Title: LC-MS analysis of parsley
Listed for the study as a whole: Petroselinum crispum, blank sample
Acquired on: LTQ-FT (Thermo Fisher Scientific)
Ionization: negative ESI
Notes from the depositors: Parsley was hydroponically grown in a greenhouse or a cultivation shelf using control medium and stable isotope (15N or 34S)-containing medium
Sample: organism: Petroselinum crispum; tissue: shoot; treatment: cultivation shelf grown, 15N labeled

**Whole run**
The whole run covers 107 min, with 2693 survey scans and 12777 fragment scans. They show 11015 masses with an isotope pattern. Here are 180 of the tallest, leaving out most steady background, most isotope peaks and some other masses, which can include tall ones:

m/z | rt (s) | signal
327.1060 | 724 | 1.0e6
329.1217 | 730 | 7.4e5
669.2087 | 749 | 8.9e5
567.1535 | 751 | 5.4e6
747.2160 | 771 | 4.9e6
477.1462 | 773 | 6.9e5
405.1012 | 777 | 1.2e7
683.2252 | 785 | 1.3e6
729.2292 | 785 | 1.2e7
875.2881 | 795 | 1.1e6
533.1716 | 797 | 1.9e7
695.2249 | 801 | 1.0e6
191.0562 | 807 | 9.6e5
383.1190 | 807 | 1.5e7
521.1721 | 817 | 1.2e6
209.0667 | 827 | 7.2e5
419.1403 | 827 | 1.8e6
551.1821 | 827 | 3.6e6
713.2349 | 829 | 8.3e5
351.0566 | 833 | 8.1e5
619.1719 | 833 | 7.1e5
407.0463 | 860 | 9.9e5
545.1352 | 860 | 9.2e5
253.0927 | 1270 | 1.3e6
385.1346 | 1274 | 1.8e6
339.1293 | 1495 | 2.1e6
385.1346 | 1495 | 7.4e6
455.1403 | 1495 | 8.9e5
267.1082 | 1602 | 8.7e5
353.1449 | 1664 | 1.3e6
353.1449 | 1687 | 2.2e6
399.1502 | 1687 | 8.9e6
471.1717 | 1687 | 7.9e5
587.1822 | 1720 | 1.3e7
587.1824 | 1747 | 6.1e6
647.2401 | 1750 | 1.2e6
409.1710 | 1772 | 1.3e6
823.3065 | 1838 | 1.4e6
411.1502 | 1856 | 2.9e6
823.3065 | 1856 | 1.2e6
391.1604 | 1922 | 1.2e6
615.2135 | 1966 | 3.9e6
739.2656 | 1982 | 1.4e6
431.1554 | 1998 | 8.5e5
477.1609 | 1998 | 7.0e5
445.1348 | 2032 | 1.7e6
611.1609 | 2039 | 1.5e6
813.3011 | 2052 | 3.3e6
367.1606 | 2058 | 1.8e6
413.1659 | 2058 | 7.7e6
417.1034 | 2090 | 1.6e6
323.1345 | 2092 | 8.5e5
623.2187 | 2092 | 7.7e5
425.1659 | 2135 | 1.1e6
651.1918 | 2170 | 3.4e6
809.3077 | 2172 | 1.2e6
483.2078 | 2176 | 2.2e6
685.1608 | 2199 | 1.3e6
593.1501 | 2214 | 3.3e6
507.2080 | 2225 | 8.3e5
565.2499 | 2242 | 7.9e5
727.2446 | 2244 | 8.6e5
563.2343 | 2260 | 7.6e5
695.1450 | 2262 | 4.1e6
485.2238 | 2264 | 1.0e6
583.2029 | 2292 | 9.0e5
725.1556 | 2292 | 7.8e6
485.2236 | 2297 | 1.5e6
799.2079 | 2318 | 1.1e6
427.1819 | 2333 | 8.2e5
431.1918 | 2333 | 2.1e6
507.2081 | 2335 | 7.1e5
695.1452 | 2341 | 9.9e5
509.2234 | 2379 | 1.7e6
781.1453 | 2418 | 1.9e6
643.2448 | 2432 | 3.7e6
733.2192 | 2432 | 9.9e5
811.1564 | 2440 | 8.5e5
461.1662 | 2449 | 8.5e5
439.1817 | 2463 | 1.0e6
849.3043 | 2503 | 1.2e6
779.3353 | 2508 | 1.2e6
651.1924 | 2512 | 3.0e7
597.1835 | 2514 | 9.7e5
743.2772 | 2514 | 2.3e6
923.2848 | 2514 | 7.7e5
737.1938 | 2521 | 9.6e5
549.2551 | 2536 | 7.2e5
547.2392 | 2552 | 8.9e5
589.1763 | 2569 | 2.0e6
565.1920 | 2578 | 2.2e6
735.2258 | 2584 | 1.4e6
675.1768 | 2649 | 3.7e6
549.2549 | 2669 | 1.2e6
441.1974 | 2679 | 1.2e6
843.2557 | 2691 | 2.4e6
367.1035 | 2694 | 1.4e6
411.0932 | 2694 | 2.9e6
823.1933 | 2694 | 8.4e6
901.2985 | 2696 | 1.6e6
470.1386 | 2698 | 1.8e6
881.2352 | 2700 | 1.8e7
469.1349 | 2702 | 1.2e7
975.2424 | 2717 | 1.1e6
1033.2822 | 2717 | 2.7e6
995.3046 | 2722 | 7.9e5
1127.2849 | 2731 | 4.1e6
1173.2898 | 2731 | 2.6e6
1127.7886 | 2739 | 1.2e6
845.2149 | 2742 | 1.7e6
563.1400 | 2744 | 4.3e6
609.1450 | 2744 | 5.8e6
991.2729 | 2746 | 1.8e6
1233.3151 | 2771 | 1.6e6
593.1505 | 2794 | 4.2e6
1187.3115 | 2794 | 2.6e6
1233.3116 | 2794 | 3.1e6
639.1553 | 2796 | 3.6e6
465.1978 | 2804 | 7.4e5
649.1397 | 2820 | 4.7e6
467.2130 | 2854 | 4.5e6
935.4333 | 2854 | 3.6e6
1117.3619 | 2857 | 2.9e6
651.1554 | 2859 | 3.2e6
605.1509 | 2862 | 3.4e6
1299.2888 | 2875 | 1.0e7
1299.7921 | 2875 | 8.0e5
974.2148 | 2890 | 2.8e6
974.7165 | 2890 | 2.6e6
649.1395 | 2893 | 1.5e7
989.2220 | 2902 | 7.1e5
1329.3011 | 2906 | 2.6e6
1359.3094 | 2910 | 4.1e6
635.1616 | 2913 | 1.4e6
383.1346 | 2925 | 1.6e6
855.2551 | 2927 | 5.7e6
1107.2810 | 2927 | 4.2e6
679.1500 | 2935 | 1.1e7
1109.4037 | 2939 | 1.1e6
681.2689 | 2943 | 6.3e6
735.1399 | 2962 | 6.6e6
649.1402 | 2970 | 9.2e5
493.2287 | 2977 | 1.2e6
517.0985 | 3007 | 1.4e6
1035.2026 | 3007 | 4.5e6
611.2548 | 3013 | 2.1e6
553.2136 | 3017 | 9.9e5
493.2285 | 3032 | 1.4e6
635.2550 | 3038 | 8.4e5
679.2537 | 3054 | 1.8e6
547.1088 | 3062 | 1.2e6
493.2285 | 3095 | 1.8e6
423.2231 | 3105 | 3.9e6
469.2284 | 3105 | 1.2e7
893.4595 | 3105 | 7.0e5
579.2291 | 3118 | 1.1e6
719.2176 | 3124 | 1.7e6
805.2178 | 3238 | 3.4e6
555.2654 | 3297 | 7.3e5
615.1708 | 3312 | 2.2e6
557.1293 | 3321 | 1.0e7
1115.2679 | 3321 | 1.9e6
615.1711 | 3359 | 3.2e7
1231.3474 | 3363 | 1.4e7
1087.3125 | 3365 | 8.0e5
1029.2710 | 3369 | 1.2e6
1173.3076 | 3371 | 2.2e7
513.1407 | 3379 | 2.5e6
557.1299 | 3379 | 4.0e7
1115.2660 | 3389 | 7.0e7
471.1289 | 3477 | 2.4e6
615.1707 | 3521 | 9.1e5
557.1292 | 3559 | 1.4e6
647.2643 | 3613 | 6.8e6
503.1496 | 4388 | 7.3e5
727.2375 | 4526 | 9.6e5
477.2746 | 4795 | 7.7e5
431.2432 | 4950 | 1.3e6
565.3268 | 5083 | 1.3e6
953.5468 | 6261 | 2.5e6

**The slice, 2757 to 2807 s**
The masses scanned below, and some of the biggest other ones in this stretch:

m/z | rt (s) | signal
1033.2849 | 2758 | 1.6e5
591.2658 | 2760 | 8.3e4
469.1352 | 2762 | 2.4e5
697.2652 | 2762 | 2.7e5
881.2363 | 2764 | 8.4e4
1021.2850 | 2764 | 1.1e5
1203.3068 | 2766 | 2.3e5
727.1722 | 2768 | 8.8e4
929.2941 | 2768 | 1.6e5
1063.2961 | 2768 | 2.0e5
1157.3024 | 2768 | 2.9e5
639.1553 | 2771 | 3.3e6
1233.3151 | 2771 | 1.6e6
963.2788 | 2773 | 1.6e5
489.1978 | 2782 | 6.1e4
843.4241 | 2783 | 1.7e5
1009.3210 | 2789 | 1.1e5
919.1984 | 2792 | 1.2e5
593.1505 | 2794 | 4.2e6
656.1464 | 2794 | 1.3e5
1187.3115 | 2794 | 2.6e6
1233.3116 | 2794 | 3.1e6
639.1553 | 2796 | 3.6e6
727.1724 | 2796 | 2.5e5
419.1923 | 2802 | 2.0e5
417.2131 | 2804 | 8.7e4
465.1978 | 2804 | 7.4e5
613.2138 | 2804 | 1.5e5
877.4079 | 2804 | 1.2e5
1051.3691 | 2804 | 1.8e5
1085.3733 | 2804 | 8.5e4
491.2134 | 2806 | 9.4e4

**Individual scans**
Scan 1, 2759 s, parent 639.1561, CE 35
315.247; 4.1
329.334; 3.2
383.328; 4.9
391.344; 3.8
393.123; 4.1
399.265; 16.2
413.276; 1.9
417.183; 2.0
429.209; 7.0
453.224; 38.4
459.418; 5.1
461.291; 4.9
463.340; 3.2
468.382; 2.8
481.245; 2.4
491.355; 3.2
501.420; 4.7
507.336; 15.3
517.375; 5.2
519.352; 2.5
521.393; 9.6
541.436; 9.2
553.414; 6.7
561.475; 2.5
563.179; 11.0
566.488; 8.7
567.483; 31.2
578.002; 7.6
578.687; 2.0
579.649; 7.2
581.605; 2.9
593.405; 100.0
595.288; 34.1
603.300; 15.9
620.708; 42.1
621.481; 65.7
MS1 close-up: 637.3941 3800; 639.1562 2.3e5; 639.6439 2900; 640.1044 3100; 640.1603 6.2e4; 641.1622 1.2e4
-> Ion formula probably C28H31O17-. Much of the strong signal is not assigned to this ion.

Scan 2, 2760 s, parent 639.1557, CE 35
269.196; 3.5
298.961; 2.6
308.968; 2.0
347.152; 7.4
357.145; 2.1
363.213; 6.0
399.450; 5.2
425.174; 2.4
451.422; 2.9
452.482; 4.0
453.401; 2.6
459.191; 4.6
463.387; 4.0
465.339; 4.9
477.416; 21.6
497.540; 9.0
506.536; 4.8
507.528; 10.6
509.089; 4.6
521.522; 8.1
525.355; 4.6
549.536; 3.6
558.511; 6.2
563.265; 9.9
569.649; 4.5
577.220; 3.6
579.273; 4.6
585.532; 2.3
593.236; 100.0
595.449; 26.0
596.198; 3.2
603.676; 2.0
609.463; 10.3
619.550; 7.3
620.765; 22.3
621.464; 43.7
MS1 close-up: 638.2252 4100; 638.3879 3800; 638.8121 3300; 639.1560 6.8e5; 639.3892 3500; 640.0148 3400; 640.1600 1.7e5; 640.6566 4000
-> Ion formula probably C28H31O17-. Much of the strong signal is not assigned to this ion.

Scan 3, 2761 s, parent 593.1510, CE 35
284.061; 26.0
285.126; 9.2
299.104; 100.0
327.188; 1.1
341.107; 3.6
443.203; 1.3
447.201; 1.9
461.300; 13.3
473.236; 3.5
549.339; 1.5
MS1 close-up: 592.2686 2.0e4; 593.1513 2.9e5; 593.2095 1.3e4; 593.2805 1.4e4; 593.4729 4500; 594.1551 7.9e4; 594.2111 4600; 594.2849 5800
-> Ion formula probably C27H29O15-. This scan alone may not settle the call. Much of the strong signal is not assigned to this ion.

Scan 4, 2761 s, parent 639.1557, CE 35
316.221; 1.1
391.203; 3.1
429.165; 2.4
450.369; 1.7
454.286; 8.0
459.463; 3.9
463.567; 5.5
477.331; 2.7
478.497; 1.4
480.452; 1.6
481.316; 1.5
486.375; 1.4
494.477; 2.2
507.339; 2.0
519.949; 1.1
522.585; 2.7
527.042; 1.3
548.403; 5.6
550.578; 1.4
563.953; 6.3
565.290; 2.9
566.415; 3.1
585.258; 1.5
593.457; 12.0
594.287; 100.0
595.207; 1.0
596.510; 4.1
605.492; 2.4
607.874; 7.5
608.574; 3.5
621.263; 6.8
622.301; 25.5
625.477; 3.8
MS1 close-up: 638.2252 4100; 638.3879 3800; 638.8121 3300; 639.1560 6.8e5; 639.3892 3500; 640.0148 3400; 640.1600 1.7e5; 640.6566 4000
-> Ion formula probably C28H31O17-. This scan alone may not settle the call. Much of the strong signal is not assigned to this ion.

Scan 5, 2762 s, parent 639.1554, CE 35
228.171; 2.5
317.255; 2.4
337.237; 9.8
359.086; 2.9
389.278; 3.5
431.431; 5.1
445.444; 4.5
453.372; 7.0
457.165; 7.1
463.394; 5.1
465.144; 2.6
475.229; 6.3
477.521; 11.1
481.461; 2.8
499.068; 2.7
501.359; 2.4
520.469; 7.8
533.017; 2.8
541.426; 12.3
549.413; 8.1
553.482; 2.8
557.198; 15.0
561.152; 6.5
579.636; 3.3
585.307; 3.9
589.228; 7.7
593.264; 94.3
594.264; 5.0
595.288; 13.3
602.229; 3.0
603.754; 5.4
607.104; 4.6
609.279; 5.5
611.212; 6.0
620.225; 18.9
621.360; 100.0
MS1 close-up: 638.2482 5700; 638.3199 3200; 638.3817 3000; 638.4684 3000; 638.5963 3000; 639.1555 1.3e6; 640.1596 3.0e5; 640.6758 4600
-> Ion formula probably C28H31O17-. Much of the strong signal is not assigned to this ion.

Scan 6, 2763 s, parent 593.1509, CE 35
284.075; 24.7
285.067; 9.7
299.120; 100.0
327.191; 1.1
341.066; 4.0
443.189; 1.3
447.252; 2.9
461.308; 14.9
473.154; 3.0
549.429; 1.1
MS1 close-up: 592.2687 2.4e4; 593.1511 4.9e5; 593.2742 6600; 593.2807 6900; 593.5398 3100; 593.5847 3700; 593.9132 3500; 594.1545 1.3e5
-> Ion formula probably C27H29O15-. This scan alone may not settle the call. Much of the strong signal is not assigned to this ion.

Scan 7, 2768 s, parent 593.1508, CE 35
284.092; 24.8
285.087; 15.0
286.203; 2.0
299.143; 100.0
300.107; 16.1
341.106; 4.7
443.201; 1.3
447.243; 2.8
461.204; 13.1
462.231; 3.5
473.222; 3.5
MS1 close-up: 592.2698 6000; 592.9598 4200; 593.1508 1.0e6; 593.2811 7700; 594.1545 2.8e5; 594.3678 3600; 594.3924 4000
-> Ion formula probably C27H29O15-. This scan alone may not settle the call.
Annotated peaks: 299.143 = C22H19O-

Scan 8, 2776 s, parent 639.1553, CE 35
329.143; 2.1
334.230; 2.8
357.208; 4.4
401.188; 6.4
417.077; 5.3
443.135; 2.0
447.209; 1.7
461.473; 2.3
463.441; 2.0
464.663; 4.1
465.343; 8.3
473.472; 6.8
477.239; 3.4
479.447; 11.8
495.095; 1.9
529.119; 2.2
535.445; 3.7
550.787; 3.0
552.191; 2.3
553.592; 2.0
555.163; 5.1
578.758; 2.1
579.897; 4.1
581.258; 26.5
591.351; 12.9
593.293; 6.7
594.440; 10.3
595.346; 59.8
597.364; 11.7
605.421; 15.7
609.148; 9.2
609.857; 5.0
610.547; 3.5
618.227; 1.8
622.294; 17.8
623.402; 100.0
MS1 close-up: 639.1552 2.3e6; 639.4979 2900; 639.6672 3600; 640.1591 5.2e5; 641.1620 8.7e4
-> Ion formula probably C28H31O17-. Much of the strong signal is not assigned to this ion.

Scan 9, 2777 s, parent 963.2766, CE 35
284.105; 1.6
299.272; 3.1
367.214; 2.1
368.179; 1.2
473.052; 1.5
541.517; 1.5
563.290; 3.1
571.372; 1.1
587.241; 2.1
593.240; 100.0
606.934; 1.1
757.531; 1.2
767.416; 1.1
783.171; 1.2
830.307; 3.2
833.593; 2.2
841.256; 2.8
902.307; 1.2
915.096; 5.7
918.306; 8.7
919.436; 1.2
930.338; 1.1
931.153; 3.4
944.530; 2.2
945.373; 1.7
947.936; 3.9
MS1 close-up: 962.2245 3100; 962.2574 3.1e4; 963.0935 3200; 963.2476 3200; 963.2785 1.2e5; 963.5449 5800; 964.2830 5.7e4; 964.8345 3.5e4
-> Ion formula probably C44H51O24-.
Annotated peaks: 593.240 = C33H37O10-

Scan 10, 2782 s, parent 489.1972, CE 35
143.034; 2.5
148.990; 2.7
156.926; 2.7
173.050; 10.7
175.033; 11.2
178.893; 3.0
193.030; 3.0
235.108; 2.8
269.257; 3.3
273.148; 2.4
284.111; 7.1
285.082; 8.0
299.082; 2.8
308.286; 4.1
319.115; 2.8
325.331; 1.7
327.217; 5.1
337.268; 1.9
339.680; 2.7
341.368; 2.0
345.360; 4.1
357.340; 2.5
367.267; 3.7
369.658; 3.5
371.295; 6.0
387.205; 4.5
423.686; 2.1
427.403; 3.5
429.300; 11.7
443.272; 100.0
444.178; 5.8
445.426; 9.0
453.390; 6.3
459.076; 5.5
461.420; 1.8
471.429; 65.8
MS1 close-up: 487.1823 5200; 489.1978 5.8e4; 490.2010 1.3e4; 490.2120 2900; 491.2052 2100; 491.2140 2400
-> Composition C22H33O12-; not identified further. This scan alone may not settle the call. Much of the strong signal is not assigned to this ion.

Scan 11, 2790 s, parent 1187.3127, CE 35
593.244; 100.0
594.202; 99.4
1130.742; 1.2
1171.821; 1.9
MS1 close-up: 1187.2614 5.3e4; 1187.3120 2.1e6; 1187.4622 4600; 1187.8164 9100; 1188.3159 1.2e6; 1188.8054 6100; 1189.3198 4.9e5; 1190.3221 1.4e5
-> Ion formula probably C54H59O30-. This scan alone may not settle the call. Much of the strong signal is not assigned to this ion.

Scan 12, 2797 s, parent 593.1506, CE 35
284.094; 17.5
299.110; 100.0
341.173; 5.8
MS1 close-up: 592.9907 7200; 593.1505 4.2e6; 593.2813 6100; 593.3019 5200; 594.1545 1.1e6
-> Ion formula probably C27H29O15-. This ion alone may not settle the call.

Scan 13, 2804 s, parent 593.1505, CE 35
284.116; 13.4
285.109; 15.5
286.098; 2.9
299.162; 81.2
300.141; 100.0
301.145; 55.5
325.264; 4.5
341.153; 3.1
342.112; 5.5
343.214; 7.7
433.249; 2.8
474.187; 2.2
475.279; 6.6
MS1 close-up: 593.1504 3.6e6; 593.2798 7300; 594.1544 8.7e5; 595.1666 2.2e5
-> Ion formula probably C27H29O15-. This ion alone may not settle the call.

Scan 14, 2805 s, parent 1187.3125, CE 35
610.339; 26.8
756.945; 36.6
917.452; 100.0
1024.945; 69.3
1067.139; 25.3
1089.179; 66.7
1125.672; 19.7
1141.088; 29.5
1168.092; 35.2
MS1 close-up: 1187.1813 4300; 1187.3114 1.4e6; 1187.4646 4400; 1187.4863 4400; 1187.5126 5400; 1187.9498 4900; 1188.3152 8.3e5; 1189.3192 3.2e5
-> Ion formula probably C54H59O30-. This ion alone may not settle the call. Much of the strong signal is not assigned to this ion.

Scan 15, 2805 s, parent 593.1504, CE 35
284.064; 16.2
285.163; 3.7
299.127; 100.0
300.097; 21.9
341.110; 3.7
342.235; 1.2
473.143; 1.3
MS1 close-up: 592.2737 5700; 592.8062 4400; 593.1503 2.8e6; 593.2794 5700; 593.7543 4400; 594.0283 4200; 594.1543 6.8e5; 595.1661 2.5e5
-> Ion formula probably C27H29O15-. This ion alone may not settle the call.

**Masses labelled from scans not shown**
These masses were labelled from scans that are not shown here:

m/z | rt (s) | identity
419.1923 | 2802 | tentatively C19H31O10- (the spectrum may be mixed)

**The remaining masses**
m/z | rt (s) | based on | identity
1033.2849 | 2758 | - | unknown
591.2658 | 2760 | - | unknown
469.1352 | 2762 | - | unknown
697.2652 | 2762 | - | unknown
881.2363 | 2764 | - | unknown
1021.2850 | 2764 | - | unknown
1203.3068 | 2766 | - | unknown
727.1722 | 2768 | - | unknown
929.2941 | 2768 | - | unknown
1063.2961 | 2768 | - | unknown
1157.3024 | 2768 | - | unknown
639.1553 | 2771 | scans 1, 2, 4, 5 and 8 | tentatively C28H31O17- (the spectrum may be mixed)
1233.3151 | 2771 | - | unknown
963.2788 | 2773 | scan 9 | tentatively C44H51O24-
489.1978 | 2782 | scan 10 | probably C22H33O12- (the spectrum may be mixed)
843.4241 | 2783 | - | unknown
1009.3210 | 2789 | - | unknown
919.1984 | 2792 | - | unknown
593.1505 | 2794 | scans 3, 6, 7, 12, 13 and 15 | tentatively C27H29O15- (the spectrum may be mixed), which with 639.1553 and 656.1464 fits [M-H]- of C27H30O15
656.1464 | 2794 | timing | probably [M+NO3]- of the molecule that gives 593.1505 (tentatively C27H30O15)
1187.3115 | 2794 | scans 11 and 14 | tentatively C54H59O30- (the spectrum may be mixed)
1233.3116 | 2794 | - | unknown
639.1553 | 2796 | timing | probably [M+HCOO]- of the molecule that gives 593.1505 (tentatively C27H30O15)
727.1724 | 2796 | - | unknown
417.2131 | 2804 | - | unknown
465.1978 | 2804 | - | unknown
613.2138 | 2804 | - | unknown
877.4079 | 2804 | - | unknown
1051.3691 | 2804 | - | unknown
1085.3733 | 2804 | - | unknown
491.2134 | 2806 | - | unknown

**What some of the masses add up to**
- At 2794 s, 3 masses probably come from one molecule, C27H30O15: 593.1505 [M-H]-, 639.1553 [M+HCOO]- and 656.1464 [M+NO3]-.